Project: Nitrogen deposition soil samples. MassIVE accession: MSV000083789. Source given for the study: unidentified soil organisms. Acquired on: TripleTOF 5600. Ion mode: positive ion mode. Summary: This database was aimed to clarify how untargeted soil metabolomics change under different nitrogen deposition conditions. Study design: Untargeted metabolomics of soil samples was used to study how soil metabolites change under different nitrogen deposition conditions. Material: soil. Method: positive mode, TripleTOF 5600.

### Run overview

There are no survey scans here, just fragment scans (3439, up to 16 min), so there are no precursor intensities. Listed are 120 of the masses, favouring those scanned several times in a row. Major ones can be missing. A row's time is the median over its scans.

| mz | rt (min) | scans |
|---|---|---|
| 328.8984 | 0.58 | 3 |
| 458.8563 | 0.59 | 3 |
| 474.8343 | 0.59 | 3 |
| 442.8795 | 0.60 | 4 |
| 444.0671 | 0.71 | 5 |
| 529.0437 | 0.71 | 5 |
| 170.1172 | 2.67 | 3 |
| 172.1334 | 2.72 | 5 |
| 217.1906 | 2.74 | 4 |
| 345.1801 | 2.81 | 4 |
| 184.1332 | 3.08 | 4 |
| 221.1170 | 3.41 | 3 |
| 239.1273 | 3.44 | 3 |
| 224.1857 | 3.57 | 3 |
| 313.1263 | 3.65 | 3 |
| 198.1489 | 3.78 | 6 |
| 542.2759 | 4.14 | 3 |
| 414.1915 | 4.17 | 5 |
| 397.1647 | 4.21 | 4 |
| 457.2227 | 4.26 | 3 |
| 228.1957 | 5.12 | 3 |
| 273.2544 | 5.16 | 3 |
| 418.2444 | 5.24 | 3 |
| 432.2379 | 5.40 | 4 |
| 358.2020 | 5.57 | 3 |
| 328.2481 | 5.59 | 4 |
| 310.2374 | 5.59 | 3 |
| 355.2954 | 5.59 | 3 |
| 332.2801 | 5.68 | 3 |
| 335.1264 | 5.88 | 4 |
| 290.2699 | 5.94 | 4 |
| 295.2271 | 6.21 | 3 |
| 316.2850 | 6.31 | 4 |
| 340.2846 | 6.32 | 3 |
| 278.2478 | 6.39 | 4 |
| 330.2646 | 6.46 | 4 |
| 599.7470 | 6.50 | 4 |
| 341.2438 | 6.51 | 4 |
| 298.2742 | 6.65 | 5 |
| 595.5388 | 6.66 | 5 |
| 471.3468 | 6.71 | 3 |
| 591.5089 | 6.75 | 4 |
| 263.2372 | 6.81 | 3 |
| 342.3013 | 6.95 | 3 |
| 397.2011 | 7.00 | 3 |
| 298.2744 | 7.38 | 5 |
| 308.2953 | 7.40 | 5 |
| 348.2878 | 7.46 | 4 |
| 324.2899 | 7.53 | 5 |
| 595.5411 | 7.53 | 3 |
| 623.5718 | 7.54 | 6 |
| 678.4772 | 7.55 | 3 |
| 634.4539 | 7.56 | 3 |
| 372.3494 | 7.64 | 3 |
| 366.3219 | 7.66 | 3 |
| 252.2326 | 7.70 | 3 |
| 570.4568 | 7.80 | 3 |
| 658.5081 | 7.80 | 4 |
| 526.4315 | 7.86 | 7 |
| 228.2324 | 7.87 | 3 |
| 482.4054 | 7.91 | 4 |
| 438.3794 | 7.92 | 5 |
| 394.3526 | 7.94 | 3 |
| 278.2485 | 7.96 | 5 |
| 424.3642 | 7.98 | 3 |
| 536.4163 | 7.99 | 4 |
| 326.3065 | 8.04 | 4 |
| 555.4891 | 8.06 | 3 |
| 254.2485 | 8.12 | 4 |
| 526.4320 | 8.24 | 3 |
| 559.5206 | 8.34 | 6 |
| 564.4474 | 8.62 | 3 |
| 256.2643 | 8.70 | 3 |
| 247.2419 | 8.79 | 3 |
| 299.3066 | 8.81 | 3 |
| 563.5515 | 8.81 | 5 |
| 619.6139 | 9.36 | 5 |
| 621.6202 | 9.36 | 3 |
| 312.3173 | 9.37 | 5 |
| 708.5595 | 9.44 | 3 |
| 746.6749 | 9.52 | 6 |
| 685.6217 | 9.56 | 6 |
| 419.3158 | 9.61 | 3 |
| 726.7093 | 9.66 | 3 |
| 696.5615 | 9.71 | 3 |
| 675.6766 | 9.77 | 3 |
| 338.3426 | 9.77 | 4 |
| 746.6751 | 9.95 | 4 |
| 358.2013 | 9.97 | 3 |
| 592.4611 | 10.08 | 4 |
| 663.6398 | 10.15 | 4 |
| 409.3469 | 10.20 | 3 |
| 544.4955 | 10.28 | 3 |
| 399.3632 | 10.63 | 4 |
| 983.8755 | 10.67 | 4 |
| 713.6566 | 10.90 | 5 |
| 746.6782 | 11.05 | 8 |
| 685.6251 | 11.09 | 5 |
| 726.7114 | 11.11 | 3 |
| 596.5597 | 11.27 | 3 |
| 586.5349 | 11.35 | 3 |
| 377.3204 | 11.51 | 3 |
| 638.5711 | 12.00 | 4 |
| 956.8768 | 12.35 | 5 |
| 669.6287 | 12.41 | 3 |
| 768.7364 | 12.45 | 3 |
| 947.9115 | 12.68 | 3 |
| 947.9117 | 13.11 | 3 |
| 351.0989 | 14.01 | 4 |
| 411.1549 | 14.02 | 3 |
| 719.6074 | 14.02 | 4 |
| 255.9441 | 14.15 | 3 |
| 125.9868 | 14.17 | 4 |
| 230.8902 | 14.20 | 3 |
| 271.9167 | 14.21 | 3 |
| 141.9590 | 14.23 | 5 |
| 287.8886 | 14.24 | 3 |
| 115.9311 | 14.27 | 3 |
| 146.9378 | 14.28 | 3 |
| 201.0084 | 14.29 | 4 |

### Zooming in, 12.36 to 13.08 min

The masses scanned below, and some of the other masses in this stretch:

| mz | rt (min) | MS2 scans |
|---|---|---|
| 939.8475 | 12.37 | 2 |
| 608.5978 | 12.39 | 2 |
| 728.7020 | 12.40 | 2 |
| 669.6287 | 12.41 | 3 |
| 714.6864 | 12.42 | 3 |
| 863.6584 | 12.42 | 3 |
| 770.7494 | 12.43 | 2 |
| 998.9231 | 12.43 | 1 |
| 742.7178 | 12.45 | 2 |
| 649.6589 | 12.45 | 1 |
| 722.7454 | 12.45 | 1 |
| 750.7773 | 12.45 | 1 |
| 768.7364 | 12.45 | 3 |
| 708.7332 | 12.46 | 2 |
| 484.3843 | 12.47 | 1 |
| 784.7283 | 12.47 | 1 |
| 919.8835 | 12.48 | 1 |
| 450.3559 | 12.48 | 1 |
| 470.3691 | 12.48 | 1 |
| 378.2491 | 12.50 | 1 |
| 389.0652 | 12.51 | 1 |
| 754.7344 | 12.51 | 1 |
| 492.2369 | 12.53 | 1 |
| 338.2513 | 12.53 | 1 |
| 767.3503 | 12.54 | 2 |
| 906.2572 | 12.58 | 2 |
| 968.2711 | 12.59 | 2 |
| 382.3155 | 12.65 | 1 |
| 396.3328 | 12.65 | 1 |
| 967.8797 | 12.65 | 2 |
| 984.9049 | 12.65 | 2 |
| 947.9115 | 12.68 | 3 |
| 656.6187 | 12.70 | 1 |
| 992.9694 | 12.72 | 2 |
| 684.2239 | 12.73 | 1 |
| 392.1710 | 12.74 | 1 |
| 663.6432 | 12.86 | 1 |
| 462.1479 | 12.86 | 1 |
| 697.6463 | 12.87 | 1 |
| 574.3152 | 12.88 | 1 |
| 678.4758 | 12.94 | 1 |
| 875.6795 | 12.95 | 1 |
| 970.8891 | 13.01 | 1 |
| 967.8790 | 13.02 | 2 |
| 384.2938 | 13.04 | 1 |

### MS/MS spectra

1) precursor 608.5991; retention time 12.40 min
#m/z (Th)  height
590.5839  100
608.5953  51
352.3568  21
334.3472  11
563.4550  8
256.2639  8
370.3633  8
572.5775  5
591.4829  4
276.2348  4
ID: Tentatively the lipid Cer 39:1;O2 (C39H77NO3, [M+H]+).
Peak formulas, by exact mass: 256.2639 C16H34NO+; 334.3472 C23H44N+; 352.3568 C23H46NO+; 572.5775 C39H74NO+; 590.5839 C39H76NO2+; 608.5953 C39H78NO3+ precursor

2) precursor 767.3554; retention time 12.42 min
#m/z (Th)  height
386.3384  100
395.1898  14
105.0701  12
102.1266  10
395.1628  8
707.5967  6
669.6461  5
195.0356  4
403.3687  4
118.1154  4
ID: Low-mass fragments fit 105.0701 C8H9+, 102.1266 C6H16N+.

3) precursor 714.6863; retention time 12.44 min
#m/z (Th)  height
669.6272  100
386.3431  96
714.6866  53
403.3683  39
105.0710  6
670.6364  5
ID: Formula candidates: C46H88N3O2+ 0.09. Mass differences fit C2H7N to 669.6272. Low-mass fragments fit 105.0710 C8H9+.

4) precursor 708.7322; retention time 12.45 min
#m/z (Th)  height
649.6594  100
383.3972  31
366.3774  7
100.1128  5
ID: Mass differences fit C3H9N to 649.6594. Low-mass fragments fit 100.1128 C6H14N+.

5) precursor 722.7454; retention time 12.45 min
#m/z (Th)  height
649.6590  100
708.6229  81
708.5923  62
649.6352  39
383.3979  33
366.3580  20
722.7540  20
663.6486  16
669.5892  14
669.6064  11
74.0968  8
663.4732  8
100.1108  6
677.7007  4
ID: Low-mass fragments fit 100.1108 C6H14N+, 74.0968 C4H12N+.

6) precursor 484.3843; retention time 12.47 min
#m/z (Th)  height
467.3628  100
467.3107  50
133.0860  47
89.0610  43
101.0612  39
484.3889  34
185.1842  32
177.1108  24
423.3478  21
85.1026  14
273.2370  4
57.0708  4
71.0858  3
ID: Low-mass fragments fit 101.0612 C5H9O2+, 89.0610 C4H9O2+, 85.1026 C6H13+. Commonly read as 89.0610 (polyethylene glycol unit), though other structures fit.

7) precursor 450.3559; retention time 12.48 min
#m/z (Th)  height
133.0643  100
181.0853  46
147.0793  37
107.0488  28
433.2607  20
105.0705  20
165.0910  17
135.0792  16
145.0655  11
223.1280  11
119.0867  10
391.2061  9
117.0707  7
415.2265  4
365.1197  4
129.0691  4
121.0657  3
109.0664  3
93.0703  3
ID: Best ion formula, uncertain: C27H48NO4+.
Peak formulas, by exact mass: 105.0705 C8H9+; 107.0488 C7H7O+; 117.0707 C9H9+; 119.0867 C9H11+; 133.0643 C9H9O+; 135.0792 C9H11O+; 145.0655 C10H9O+; 147.0793 C10H11O+; 165.0910 C10H13O2+; 181.0853 C10H13O3+

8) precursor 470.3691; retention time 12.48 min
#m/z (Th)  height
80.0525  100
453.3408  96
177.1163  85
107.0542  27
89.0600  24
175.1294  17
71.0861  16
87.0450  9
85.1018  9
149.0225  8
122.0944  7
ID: Mass differences fit NH3 to 453.3408. Low-mass fragments fit 89.0600 C4H9O2+, 87.0450 C4H7O2+, 85.1018 C6H13+, 71.0861 C5H11+. Commonly read as 89.0600 (polyethylene glycol unit), though other structures fit.

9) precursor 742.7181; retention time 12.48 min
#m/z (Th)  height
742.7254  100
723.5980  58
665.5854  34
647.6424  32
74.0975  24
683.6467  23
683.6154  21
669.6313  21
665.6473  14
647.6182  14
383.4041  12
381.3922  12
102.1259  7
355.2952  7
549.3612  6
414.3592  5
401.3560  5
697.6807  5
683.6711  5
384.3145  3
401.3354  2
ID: Mass differences fit C3H9N to 683.6467. Low-mass fragments fit 74.0975 C4H12N+.

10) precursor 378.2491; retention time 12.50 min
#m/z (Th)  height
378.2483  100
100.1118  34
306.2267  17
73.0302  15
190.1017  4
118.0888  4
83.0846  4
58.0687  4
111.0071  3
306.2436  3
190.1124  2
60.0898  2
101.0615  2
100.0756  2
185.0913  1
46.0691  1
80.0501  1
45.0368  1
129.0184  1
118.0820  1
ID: Formula candidates: C18H36NO7+ 0.52. Assuming C18H36NO7+: fragment formulas: 306.2267 C15H32NO5+, 111.0071 C5H3O3+, 83.0846 C6H11+, 73.0302 C3H5O2+.

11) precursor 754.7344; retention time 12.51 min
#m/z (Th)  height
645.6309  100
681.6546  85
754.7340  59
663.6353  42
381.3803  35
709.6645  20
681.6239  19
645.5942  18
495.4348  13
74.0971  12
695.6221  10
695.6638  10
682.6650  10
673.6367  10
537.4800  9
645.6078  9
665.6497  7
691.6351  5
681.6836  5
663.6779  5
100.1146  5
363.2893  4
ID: Mass differences fit C3H9N to 695.6638. Low-mass fragments fit 74.0971 C4H12N+.

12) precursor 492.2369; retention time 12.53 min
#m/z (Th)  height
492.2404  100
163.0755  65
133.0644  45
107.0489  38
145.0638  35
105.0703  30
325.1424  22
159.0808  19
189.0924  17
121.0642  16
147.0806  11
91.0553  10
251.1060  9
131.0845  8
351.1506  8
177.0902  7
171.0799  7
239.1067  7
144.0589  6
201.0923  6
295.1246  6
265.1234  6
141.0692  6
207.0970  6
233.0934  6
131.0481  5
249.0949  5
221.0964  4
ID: Ion C29H34NO6+, likely [M+NH4]+ of C29H30O6; structure open.
Peak formulas, by exact mass: 91.0553 C7H7+; 105.0703 C8H9+; 107.0489 C7H7O+; 121.0642 C8H9O+; 131.0481 C9H7O+; 131.0845 C10H11+; 133.0644 C9H9O+; 141.0692 C11H9+; 145.0638 C10H9O+; 147.0806 C10H11O+; 159.0808 C11H11O+; 163.0755 C10H11O2+; 171.0799 C12H11O+; 177.0902 C11H13O2+; 189.0924 C12H13O2+; 201.0923 C13H13O2+; 221.0964 C16H13O+; 239.1067 C16H15O2+; 251.1060 C17H15O2+; 265.1234 C18H17O2+; 325.1424 C20H21O4+; 492.2404 C29H34NO6+ precursor
Chance of each structure for C29H30O6 [M+NH4]+: c1ccc(OCC2CO2)c(Cc2cccc(Cc3ccccc3OCC3CO3)c2OCC2CO2)c1 (0.09); CC(c1ccc(OCC2CO2)cc1)(c1ccc(OCC2CO2)cc1)c1ccc(OCC2CO2)cc1 (0.06); c1cc(OCC2CO2)ccc1Cc1ccc(Cc2ccc(OCC3CO3)cc2)c(OCC2CO2)c1 (0.04); not listed (0.81)

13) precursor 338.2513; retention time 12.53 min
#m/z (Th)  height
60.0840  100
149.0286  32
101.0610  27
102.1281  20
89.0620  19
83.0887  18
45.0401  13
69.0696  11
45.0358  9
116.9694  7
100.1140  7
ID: Low-mass fragments fit 102.1281 C6H16N+, 101.0610 C5H9O2+, 69.0696 C5H9+.

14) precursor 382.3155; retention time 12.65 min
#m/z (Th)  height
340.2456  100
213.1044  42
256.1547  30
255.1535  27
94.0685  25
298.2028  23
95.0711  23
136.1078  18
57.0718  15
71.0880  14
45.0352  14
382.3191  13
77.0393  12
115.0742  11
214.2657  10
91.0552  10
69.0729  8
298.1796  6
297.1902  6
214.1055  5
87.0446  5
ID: Low-mass fragments fit 91.0552 C7H7+, 77.0393 C6H5+.

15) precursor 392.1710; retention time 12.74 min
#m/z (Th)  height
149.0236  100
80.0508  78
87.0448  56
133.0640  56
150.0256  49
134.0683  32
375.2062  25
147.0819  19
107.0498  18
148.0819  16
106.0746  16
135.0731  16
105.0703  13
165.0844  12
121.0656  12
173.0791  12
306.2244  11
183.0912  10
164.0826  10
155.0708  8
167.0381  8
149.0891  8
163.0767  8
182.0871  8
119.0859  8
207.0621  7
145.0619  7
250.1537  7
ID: Best ion formula, uncertain: C20H26NO7+. The call may need more than this one scan.
Peak formulas, by exact mass: 87.0448 C4H7O2+; 105.0703 C8H9+; 107.0498 C7H7O+; 119.0859 C9H11+; 121.0656 C8H9O+; 133.0640 C9H9O+; 147.0819 C10H11O+; 149.0236 C8H5O3+; 155.0708 C8H11O3+; 163.0767 C10H11O2+

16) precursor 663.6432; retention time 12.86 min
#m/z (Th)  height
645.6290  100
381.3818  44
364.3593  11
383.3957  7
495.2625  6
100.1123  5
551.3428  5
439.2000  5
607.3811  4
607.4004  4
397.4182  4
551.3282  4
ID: Ion C42H83N2O3+, likely [M+H]+ of C42H82N2O3; structure open.
Peak formulas, by exact mass: 100.1123 C6H14N+; 364.3593 C24H46NO+; 381.3818 C24H49N2O+; 645.6290 C42H81N2O2+
Chance of each structure: CCCCCCC(O)CCCCCCCCCCC(=O)NCCCCCCNC(=O)CCCCCCCCCCC(O)CCCCCC as [M+H-H2O]+ (0.06); CCCCCCCCC=CCCCCCCCC(=O)NCCCCCCNC(=O)CCCCCCCCCCC(O)CCCCCC as [M+H]+ (in silico) (0.06); not listed (0.88)

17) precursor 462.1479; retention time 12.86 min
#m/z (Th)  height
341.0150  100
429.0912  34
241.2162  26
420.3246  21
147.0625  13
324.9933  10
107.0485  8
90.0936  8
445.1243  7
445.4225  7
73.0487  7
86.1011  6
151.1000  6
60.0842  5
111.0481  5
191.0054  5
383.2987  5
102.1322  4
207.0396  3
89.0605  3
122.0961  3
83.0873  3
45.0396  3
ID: Likely siloxane background ion. A better scan would help confirm this.

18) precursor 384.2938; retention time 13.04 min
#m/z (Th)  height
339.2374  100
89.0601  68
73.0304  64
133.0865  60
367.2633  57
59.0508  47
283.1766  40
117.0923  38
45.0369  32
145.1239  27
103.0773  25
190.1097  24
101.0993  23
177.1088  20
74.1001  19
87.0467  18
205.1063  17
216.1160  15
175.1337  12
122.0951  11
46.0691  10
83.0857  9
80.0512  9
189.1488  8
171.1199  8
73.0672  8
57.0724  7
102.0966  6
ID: Best ion formula, uncertain: C18H42NO7+.
Peak formulas, by exact mass: 59.0508 C3H7O+; 83.0857 C6H11+; 89.0601 C4H9O2+; 117.0923 C6H13O2+; 133.0865 C6H13O3+; 145.1239 C8H17O2+; 175.1337 C9H19O3+; 189.1488 C10H21O3+; 190.1097 C8H16NO4+; 205.1063 C9H17O5+; 283.1766 C12H27O7+; 339.2374 C16H35O7+

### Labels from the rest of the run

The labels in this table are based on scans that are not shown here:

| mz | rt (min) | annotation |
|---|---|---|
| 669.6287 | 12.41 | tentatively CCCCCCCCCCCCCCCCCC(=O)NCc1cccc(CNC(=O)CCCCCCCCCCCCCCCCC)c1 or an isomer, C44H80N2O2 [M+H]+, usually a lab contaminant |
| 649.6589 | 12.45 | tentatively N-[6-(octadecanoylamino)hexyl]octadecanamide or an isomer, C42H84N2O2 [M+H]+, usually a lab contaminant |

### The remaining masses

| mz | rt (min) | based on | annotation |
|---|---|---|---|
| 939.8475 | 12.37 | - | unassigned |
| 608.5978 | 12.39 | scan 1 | tentatively Cer 39:1;O2, C39H77NO3 [M+H]+ |
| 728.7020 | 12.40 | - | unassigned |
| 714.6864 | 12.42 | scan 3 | unassigned |
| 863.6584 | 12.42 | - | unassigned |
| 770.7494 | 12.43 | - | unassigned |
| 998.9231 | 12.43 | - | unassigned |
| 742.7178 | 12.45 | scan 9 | unassigned |
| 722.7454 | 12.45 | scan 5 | unassigned |
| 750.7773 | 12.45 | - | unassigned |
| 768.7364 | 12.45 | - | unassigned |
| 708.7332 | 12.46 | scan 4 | unassigned |
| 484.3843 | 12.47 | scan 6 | unassigned |
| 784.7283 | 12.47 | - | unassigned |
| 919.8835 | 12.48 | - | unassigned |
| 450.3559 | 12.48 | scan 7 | tentatively C27H48NO4+ |
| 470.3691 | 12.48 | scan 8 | unassigned |
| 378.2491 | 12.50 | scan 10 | unassigned |
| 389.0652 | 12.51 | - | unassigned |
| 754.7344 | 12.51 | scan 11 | unassigned |
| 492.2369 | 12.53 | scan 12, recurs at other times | probably C29H30O6 [M+NH4]+ (perhaps background, or a peak's tail) |
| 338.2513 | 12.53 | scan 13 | unassigned |
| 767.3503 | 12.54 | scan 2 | unassigned |
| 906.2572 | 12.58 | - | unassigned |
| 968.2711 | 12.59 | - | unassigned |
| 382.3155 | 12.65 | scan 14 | unassigned |
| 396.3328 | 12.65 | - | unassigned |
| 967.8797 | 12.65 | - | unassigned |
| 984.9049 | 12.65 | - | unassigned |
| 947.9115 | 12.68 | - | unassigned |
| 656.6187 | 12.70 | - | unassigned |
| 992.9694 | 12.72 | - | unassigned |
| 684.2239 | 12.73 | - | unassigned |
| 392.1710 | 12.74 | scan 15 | tentatively C20H26NO7+ |
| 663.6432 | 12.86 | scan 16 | probably C42H82N2O3 [M+H]+ |
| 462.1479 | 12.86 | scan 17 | probably a siloxane background ion |
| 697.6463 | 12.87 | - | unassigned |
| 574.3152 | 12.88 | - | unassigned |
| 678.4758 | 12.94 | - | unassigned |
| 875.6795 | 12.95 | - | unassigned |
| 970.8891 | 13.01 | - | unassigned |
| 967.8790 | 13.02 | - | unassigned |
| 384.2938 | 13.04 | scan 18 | tentatively C18H42NO7+ |